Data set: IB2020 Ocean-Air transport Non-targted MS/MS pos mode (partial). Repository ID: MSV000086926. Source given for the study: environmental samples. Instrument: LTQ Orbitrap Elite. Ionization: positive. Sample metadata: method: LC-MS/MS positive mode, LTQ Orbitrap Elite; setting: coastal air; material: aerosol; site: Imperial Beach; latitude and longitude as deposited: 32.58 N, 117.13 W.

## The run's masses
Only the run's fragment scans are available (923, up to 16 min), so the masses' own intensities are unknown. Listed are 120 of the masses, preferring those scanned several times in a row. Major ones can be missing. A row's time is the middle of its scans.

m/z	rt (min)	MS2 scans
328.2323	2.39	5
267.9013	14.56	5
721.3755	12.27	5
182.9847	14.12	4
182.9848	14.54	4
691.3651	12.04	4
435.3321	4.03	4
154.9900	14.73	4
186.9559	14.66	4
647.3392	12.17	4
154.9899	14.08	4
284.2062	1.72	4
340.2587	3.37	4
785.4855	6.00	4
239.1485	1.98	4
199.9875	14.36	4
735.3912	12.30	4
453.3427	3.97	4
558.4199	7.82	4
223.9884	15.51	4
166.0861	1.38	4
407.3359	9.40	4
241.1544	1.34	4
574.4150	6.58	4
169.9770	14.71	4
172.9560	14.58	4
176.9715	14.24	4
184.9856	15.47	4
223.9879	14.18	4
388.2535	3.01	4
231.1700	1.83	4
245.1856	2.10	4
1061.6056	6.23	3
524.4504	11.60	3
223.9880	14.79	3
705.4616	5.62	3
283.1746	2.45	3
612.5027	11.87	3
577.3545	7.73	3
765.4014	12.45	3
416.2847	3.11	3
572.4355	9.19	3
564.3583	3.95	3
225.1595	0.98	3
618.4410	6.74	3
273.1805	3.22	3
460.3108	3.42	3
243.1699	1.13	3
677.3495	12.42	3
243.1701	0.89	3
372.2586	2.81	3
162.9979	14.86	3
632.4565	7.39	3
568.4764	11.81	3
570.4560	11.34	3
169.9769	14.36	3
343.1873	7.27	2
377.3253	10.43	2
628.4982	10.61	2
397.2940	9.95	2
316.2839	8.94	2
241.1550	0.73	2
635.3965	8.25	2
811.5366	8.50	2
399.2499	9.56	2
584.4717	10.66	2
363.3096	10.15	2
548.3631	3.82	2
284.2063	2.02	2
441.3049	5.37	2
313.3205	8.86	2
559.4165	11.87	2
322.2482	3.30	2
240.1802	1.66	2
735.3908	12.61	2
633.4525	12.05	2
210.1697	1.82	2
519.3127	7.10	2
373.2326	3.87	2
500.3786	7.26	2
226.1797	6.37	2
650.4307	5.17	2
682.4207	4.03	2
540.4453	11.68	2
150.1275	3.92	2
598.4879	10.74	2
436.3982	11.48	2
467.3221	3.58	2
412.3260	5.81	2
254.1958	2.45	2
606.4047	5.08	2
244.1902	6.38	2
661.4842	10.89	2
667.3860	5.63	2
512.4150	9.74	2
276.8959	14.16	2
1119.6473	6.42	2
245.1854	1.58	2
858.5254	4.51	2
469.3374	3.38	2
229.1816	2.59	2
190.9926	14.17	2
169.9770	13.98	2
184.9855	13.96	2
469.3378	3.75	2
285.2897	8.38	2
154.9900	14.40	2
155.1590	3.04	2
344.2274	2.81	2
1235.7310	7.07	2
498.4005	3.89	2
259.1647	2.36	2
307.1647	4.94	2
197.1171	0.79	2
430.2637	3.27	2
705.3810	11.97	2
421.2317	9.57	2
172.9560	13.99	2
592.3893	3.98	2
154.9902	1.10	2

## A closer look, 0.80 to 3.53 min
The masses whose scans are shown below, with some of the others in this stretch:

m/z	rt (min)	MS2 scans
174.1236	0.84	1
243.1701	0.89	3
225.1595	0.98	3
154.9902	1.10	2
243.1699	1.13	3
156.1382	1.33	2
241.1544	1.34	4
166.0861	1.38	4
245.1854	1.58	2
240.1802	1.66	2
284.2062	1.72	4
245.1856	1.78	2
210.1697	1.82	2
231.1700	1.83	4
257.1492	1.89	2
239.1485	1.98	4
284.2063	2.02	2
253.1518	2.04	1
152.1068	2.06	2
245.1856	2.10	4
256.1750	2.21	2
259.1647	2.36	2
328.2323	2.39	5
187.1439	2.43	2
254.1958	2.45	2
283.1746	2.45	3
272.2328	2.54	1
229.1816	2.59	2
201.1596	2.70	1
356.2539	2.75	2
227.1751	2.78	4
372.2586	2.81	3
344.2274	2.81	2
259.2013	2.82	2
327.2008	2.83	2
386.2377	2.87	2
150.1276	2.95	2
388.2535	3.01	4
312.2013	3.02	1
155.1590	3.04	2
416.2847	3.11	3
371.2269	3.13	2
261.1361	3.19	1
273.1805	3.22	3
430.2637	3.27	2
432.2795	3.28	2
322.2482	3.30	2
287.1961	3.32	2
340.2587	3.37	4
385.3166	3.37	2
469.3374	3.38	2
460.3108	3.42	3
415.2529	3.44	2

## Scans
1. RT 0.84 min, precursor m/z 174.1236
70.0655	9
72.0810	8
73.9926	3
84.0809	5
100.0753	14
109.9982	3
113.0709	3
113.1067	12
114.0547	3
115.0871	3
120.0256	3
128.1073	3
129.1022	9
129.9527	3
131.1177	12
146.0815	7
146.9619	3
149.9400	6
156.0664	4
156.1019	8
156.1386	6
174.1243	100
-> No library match. Candidate ion formulas, none certain: C7H16N3O2+ 0.11. Precursor loses HNCO to 131.1177, CH3NO to 129.1022. Fragments with one fitting formula: 131.1177 C6H15N2O+, 129.1022 C6H13N2O+, 114.0547 C5H8NO2+, 113.1067 C6H13N2+, 113.0709 C5H9N2O+, 100.0753 C5H10NO+, 84.0809 C5H10N+, 72.0810 C4H10N+.

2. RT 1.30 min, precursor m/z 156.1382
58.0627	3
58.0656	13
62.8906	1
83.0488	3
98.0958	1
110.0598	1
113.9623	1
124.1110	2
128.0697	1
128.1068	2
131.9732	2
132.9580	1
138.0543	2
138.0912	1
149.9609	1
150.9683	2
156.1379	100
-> [M+H]+ of C9H17NO, probably Triacetonamine, CC1(C)CC(=O)CC(C)(C)N1.
Structure candidates for C9H17NO [M+H]+, most likely first:
  Triacetonamine, CC1(C)CC(=O)CC(C)(C)N1 0.74
  3-amino-3,5,5-trimethylcyclohexan-1-one, CC1(C)CC(=O)CC(C)(N)C1 0.07
  6-amino-2,6-dimethylhept-2-en-4-one, CC(C)=CC(=O)CC(C)(C)N 0.04
  other 0.15
Fragment ions:
  m/z 156.1379 C9H18NO+ (precursor)
  m/z 128.1068 C7H14NO+ loss of C2H4
  m/z 124.1110 C8H14N+ loss of CH4O
  m/z 98.0958 C6H12N+ loss of C3H6O
  m/z 83.0488 C5H7O+ loss of C4H11N
  m/z 58.0656 C3H8N+ loss of C6H10O

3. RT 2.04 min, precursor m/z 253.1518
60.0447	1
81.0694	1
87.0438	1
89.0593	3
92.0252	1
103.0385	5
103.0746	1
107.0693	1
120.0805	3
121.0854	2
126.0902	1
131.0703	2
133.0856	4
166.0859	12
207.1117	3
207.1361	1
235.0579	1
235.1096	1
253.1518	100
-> Likely formula C11H22N2O3 ([M+Na]+, ion C11H22N2NaO3+). Another ion of the same compound would help confirm this.
Fragment ions:
  m/z 253.1518 C11H22N2NaO3+ (precursor)
  m/z 166.0859 C9H12NO2+
  m/z 131.0703 C6H11O3+
  m/z 126.0902 C7H12NO+
  m/z 121.0854 C5H13O3+
  m/z 120.0805 C8H10N+
  m/z 107.0693 C4H11O3+
  m/z 103.0746 C5H11O2+
  m/z 103.0385 C4H7O3+
  m/z 87.0438 C4H7O2+
  m/z 81.0694 C6H9+
  m/z 60.0447 C2H6NO+

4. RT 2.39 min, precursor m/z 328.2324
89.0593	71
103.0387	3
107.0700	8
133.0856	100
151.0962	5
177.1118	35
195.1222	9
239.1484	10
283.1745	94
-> Likely formula C14H30O7 ([M+NH4]+, ion C14H34NO7+). Likely class: Organooxygen compounds.
Structure candidates for C14H30O7 [M+NH4]+, most likely first:
  CCOCCOCCOCCOCCOCCOCCO 0.61
  other 0.39
Fragment ions:
  m/z 283.1745 C12H27O7+ loss of C2H7N
  m/z 239.1484 C10H23O6+ loss of C4H11NO
  m/z 195.1222 C8H19O5+
  m/z 177.1118 C8H17O4+
  m/z 151.0962 C6H15O4+
  m/z 107.0700 C4H11O3+
  m/z 89.0593 C4H9O2+

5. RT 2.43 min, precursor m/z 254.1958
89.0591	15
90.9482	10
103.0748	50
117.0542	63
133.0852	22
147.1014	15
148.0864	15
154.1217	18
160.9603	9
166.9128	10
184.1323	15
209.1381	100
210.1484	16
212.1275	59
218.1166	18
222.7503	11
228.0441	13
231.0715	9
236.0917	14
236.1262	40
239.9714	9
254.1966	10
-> Likely formula C11H24O5 ([M+NH4]+, ion C11H28NO5+). Likely class: Organooxygen compounds. A better scan would help confirm this.
Fragment ions:
  m/z 254.1966 C11H28NO5+ (precursor)
  m/z 209.1381 C9H21O5+ loss of C2H7N
  m/z 184.1323 C10H18NO2+
  m/z 154.1217 C9H16NO+
  m/z 117.0542 C5H9O3+
  m/z 103.0748 C5H11O2+
  m/z 89.0591 C4H9O2+

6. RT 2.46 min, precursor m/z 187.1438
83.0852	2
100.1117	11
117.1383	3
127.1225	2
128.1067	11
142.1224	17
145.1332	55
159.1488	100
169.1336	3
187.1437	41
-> Tentatively N-(6-formamidohexyl)acetamide, CC(=O)NCCCCCCNC=O (C9H18N2O2, [M+H]+). Likely class: Carboxylic acids and derivatives.
Structure candidates for C9H18N2O2 [M+H]+, most likely first:
  N-(6-formamidohexyl)acetamide, CC(=O)NCCCCCCNC=O 0.65
  other 0.35
Fragment ions:
  m/z 187.1437 C9H19N2O2+ (precursor)
  m/z 159.1488 C8H19N2O+ loss of CO
  m/z 145.1332 C7H17N2O+ loss of C2H2O
  m/z 142.1224 C8H16NO+ loss of CH3NO
  m/z 128.1067 C7H14NO+ loss of C2H5NO
  m/z 100.1117 C6H14N+ loss of C3H5NO2

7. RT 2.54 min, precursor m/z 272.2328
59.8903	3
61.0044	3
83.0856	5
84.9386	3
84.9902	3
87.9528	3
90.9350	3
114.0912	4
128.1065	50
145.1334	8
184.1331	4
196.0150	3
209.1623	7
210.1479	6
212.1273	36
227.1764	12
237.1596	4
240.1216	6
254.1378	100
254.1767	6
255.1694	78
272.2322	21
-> Ion formula probably C14H30N3O2+. This spectrum alone may not be enough to confirm it. Some main peaks are unassigned, so the spectrum may be mixed.

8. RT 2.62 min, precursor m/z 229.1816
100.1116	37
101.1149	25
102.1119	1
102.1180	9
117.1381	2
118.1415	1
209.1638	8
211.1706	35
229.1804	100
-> Composition C12H23N2O2+; not identified further. What was isolated is the M+2 isotope of that ion.

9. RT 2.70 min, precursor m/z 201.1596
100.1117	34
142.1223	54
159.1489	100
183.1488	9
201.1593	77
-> Tentatively N,n'-diacetyl-1,6-diaminohexane, CC(=O)NCCCCCCNC(C)=O (C10H20N2O2, [M+H]+). Likely class: Carboxylic acids and derivatives.
Structure candidates for C10H20N2O2 [M+H]+, most likely first:
  N,n'-diacetyl-1,6-diaminohexane, CC(=O)NCCCCCCNC(C)=O 0.61
  other 0.39
Fragment ions:
  m/z 201.1593 C10H21N2O2+ (precursor)
  m/z 183.1488 C10H19N2O+ loss of H2O
  m/z 159.1489 C8H19N2O+ loss of C2H2O
  m/z 142.1223 C8H16NO+ loss of C2H5NO
  m/z 100.1117 C6H14N+

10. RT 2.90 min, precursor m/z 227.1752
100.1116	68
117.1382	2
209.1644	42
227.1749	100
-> Likely formula C12H22N2O2 ([M+H]+, ion C12H23N2O2+).
Structure candidates for C12H22N2O2 [M+H]+, most likely first:
  1,8-diazacyclotetradecane-2,7-dione, O=C1CCCCC(=O)NCCCCCCN1 0.38
  other 0.62
Fragment ions:
  m/z 227.1749 C12H23N2O2+ (precursor)
  m/z 209.1644 C12H21N2O+ loss of H2O
  m/z 100.1116 C6H14N+

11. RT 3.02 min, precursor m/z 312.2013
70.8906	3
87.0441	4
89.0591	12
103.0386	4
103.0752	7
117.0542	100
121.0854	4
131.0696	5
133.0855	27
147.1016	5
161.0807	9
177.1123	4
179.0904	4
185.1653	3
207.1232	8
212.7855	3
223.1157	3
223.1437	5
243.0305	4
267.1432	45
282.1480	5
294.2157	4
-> Likely formula C13H26O7 ([M+NH4]+, ion C13H30NO7+).
Structure candidates for C13H26O7 [M+NH4]+, most likely first:
  CCOCCOCCOCCOCCOCC(=O)OC 0.08
  CCOC(=O)CCOCCOCCOCCOCCO 0.07
  other 0.85
Fragment ions:
  m/z 267.1432 C11H23O7+ loss of C2H7N
  m/z 179.0904 C7H15O5+
  m/z 177.1123 C8H17O4+
  m/z 161.0807 C7H13O4+
  m/z 147.1016 C7H15O3+
  m/z 131.0696 C6H11O3+
  m/z 121.0854 C5H13O3+
  m/z 117.0542 C5H9O3+
  m/z 103.0752 C5H11O2+
  m/z 103.0386 C4H7O3+
  m/z 89.0591 C4H9O2+

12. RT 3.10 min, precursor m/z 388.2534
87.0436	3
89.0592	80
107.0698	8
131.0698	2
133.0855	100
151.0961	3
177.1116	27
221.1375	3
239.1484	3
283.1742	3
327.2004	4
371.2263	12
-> [M+NH4]+ of C16H34O9, probably Octaethylene glycol, OCCOCCOCCOCCOCCOCCOCCOCCO. Likely class: Organooxygen compounds.
Structure candidates for C16H34O9 [M+NH4]+, most likely first:
  Octaethylene glycol, OCCOCCOCCOCCOCCOCCOCCOCCO 0.89
  other 0.11
Fragment ions:
  m/z 371.2263 C16H35O9+ loss of NH3
  m/z 177.1116 C8H17O4+
  m/z 107.0698 C4H11O3+
  m/z 89.0592 C4H9O2+

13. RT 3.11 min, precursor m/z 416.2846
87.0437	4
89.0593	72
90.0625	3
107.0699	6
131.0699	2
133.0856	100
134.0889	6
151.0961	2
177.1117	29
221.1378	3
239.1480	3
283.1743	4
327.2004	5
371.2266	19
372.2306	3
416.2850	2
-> Likely formula C18H38O9 ([M+NH4]+, ion C18H42NO9+). Likely class: Organooxygen compounds.
Structure candidates for C18H38O9 [M+NH4]+, most likely first:
  3,6,9,12,15,18,21,24-octaoxahexacosan-1-ol, CCOCCOCCOCCOCCOCCOCCOCCOCCO 0.41
  other 0.59
Fragment ions:
  m/z 416.2850 C18H42NO9+ (precursor)
  m/z 371.2266 C16H35O9+ loss of C2H7N
  m/z 327.2004 C14H31O8+ loss of C4H11NO
  m/z 283.1743 C12H27O7+
  m/z 177.1117 C8H17O4+
  m/z 107.0699 C4H11O3+
  m/z 89.0593 C4H9O2+

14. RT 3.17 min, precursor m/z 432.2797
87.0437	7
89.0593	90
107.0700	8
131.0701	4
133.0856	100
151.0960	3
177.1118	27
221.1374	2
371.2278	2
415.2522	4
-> [M+NH4]+ of C18H38O10, probably Nonaethylene glycol, OCCOCCOCCOCCOCCOCCOCCOCCOCCO. Likely class: Organooxygen compounds.
Structure candidates for C18H38O10 [M+NH4]+, most likely first:
  Nonaethylene glycol, OCCOCCOCCOCCOCCOCCOCCOCCOCCO 0.88
  other 0.12
Fragment ions:
  m/z 415.2522 C18H39O10+ loss of NH3
  m/z 177.1118 C8H17O4+
  m/z 107.0700 C4H11O3+
  m/z 89.0593 C4H9O2+
  m/z 87.0437 C4H7O2+

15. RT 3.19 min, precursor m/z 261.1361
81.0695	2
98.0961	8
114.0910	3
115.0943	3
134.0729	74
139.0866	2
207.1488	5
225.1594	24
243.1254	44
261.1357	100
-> Ion formula probably C12H22ClN2O2+.
Fragment ions:
  m/z 261.1357 C12H22ClN2O2+ (precursor)
  m/z 243.1254 C12H20ClN2O+ loss of H2O
  m/z 225.1594 C12H21N2O2+ loss of HCl
  m/z 207.1488 C12H19N2O+
  m/z 134.0729 C6H13ClN+
  m/z 114.0910 C6H12NO+
  m/z 98.0961 C6H12N+

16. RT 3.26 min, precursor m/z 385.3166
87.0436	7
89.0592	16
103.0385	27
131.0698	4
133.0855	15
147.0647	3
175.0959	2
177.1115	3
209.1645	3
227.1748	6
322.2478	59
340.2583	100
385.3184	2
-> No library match. No confident formula. Precursor loses C2H7N to 340.2583. Fragments with one fitting formula: 103.0385 C4H7O3+, 89.0592 C4H9O2+, 87.0436 C4H7O2+.

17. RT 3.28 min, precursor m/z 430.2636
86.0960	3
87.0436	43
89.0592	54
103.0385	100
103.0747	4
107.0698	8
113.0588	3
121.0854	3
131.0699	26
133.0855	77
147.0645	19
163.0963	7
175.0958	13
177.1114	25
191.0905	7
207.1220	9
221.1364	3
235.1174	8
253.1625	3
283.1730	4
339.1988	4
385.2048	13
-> Tentatively CCOC(=O)COCCOCCOCCOCCOCCOCCOCCO (C18H36O10, [M+NH4]+). Likely class: Carboxylic acids and derivatives.
Structure candidates for C18H36O10 [M+NH4]+, most likely first:
  CCOC(=O)COCCOCCOCCOCCOCCOCCOCCO 0.69
  COC(=O)CCOCCOCCOCCOCCOCCOCCOCCO 0.05
  other 0.26
Fragment ions:
  m/z 385.2048 C16H33O10+ loss of C2H7N
  m/z 235.1174 C10H19O6+
  m/z 207.1220 C9H19O5+
  m/z 191.0905 C8H15O5+
  m/z 177.1114 C8H17O4+
  m/z 175.0958 C8H15O4+
  m/z 163.0963 C7H15O4+
  m/z 147.0645 C6H11O4+
  m/z 131.0699 C6H11O3+
  m/z 107.0698 C4H11O3+
  m/z 103.0385 C4H7O3+
  m/z 89.0592 C4H9O2+
  m/z 87.0436 C4H7O2+

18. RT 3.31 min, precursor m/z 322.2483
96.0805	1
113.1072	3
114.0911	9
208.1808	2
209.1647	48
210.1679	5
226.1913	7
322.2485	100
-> Ion formula probably C18H32N3O2+.
Fragment ions:
  m/z 322.2485 C18H32N3O2+ (precursor)
  m/z 226.1913 C12H24N3O+ loss of C6H8O
  m/z 209.1647 C12H21N2O+
  m/z 114.0911 C6H12NO+
  m/z 113.1072 C6H13N2+

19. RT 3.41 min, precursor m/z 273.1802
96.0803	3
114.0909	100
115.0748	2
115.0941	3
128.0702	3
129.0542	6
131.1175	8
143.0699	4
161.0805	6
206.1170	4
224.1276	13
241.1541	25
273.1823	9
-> Likely formula C13H24N2O4 ([M+H]+, ion C13H25N2O4+). Likely class: Fatty Acyls.
Structure candidates for C13H24N2O4 [M+H]+, most likely first:
  NC(=O)CCCCCNC(=O)CCCCCC(=O)O (in silico) 0.07
  COC(=O)CCCCC(=O)NCCCCCC(N)=O (in silico) 0.05
  other 0.88
Fragment ions:
  m/z 273.1823 C13H25N2O4+ (precursor)
  m/z 241.1541 C12H21N2O3+ loss of CH4O
  m/z 224.1276 C12H18NO3+
  m/z 206.1170 C12H16NO2+
  m/z 161.0805 C7H13O4+
  m/z 143.0699 C7H11O3+
  m/z 131.1175 C6H15N2O+
  m/z 129.0542 C6H9O3+
  m/z 114.0909 C6H12NO+

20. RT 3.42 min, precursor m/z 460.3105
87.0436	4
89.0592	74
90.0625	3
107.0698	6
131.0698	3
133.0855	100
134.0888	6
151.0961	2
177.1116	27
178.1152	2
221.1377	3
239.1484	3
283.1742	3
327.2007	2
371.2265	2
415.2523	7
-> Tentatively PEG-10EO, CCOCCOCCOCCOCCOCCOCCOCCOCCOCCO (C20H42O10, [M+NH4]+). Likely class: Organooxygen compounds.
Structure candidates for C20H42O10 [M+NH4]+, most likely first:
  PEG-10EO, CCOCCOCCOCCOCCOCCOCCOCCOCCOCCO 0.55
  other 0.45
Fragment ions:
  m/z 415.2523 C18H39O10+ loss of C2H7N
  m/z 177.1116 C8H17O4+
  m/z 107.0698 C4H11O3+
  m/z 89.0592 C4H9O2+
  m/z 87.0436 C4H7O2+

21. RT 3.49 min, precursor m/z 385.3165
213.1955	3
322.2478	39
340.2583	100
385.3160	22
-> Formula only (level 4): C20H40N4O3, [M+H]+.
Fragment ions:
  m/z 385.3160 C20H41N4O3+ (precursor)
  m/z 340.2583 C18H34N3O3+ loss of C2H7N
  m/z 322.2478 C18H32N3O2+

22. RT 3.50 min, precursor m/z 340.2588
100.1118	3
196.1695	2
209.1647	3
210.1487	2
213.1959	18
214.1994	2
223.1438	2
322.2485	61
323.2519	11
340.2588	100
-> Composition C18H34N3O3+; not identified further. Likely class: Lactams.
Fragment ions:
  m/z 340.2588 C18H34N3O3+ (precursor)
  m/z 322.2485 C18H32N3O2+ loss of H2O
  m/z 213.1959 C12H25N2O+
  m/z 209.1647 C12H21N2O+
  m/z 100.1118 C6H14N+

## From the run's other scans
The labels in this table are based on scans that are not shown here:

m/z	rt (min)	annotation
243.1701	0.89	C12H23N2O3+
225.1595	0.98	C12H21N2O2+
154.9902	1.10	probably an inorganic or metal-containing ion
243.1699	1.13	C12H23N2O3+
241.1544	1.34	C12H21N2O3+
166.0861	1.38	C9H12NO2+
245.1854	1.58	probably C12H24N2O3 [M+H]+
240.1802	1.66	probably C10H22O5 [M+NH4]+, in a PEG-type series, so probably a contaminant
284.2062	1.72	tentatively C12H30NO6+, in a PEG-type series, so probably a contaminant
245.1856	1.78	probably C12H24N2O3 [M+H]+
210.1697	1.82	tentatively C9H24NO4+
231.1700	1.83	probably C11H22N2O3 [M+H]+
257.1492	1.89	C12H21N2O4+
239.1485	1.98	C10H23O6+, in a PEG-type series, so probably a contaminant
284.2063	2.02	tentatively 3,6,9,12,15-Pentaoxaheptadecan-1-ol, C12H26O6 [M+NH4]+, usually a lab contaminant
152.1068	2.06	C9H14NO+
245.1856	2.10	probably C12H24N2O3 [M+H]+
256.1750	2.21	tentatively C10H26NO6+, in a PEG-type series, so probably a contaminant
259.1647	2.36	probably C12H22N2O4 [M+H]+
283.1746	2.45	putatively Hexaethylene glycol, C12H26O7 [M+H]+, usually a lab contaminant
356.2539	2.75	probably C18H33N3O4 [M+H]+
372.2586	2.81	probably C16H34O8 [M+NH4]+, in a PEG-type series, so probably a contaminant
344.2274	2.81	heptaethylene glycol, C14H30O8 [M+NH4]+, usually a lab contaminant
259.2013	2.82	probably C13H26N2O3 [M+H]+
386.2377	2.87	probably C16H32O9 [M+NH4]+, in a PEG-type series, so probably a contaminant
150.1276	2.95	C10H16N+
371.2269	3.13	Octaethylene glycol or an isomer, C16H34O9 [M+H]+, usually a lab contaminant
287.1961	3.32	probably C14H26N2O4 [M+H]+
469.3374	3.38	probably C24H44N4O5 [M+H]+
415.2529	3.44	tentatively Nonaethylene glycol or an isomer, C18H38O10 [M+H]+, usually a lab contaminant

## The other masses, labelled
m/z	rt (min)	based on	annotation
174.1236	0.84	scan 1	not assigned
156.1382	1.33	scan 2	likely Triacetonamine, C9H17NO [M+H]+, usually a lab contaminant
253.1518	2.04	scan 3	probably C11H22N2O3 [M+Na]+
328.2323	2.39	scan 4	probably C14H30O7 [M+NH4]+, in a PEG-type series, so probably a contaminant
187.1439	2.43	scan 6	tentatively N-(6-formamidohexyl)acetamide, C9H18N2O2 [M+H]+
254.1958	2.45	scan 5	probably C11H24O5 [M+NH4]+
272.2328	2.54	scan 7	tentatively C14H30N3O2+ (the spectrum may be mixed)
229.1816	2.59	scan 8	perhaps an isotope peak of C12H23N2O2+
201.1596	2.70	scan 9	tentatively N,n'-diacetyl-1,6-diaminohexane, C10H20N2O2 [M+H]+
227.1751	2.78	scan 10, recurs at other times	probably C12H22N2O2 [M+H]+ (perhaps background, or a peak's tail)
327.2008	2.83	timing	probably [M+H]+ of the molecule that gives 344.2274 (heptaethylene glycol), usually a lab contaminant
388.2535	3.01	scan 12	likely Octaethylene glycol, C16H34O9 [M+NH4]+, usually a lab contaminant
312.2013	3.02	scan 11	probably C13H26O7 [M+NH4]+
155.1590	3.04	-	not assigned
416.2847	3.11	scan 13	probably C18H38O9 [M+NH4]+, in a PEG-type series, so probably a contaminant
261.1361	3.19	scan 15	tentatively C12H22ClN2O2+
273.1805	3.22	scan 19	probably C13H24N2O4 [M+H]+
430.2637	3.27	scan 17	tentatively CCOC(=O)COCCOCCOCCOCCOCCOCCOCCO, C18H36O10 [M+NH4]+, usually a lab contaminant
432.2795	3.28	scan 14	likely Nonaethylene glycol, C18H38O10 [M+NH4]+, usually a lab contaminant
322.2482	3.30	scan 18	tentatively C18H32N3O2+
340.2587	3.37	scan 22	C18H34N3O3+
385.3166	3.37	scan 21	probably C20H40N4O3 [M+H]+
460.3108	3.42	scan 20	tentatively PEG-10EO, C20H42O10 [M+NH4]+, usually a lab contaminant

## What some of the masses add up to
- At 2.81 min, 2 masses probably come from one molecule, heptaethylene glycol (C14H30O8), usually a lab contaminant: 344.2274 [M+NH4]+ and 327.2008 [M+H]+.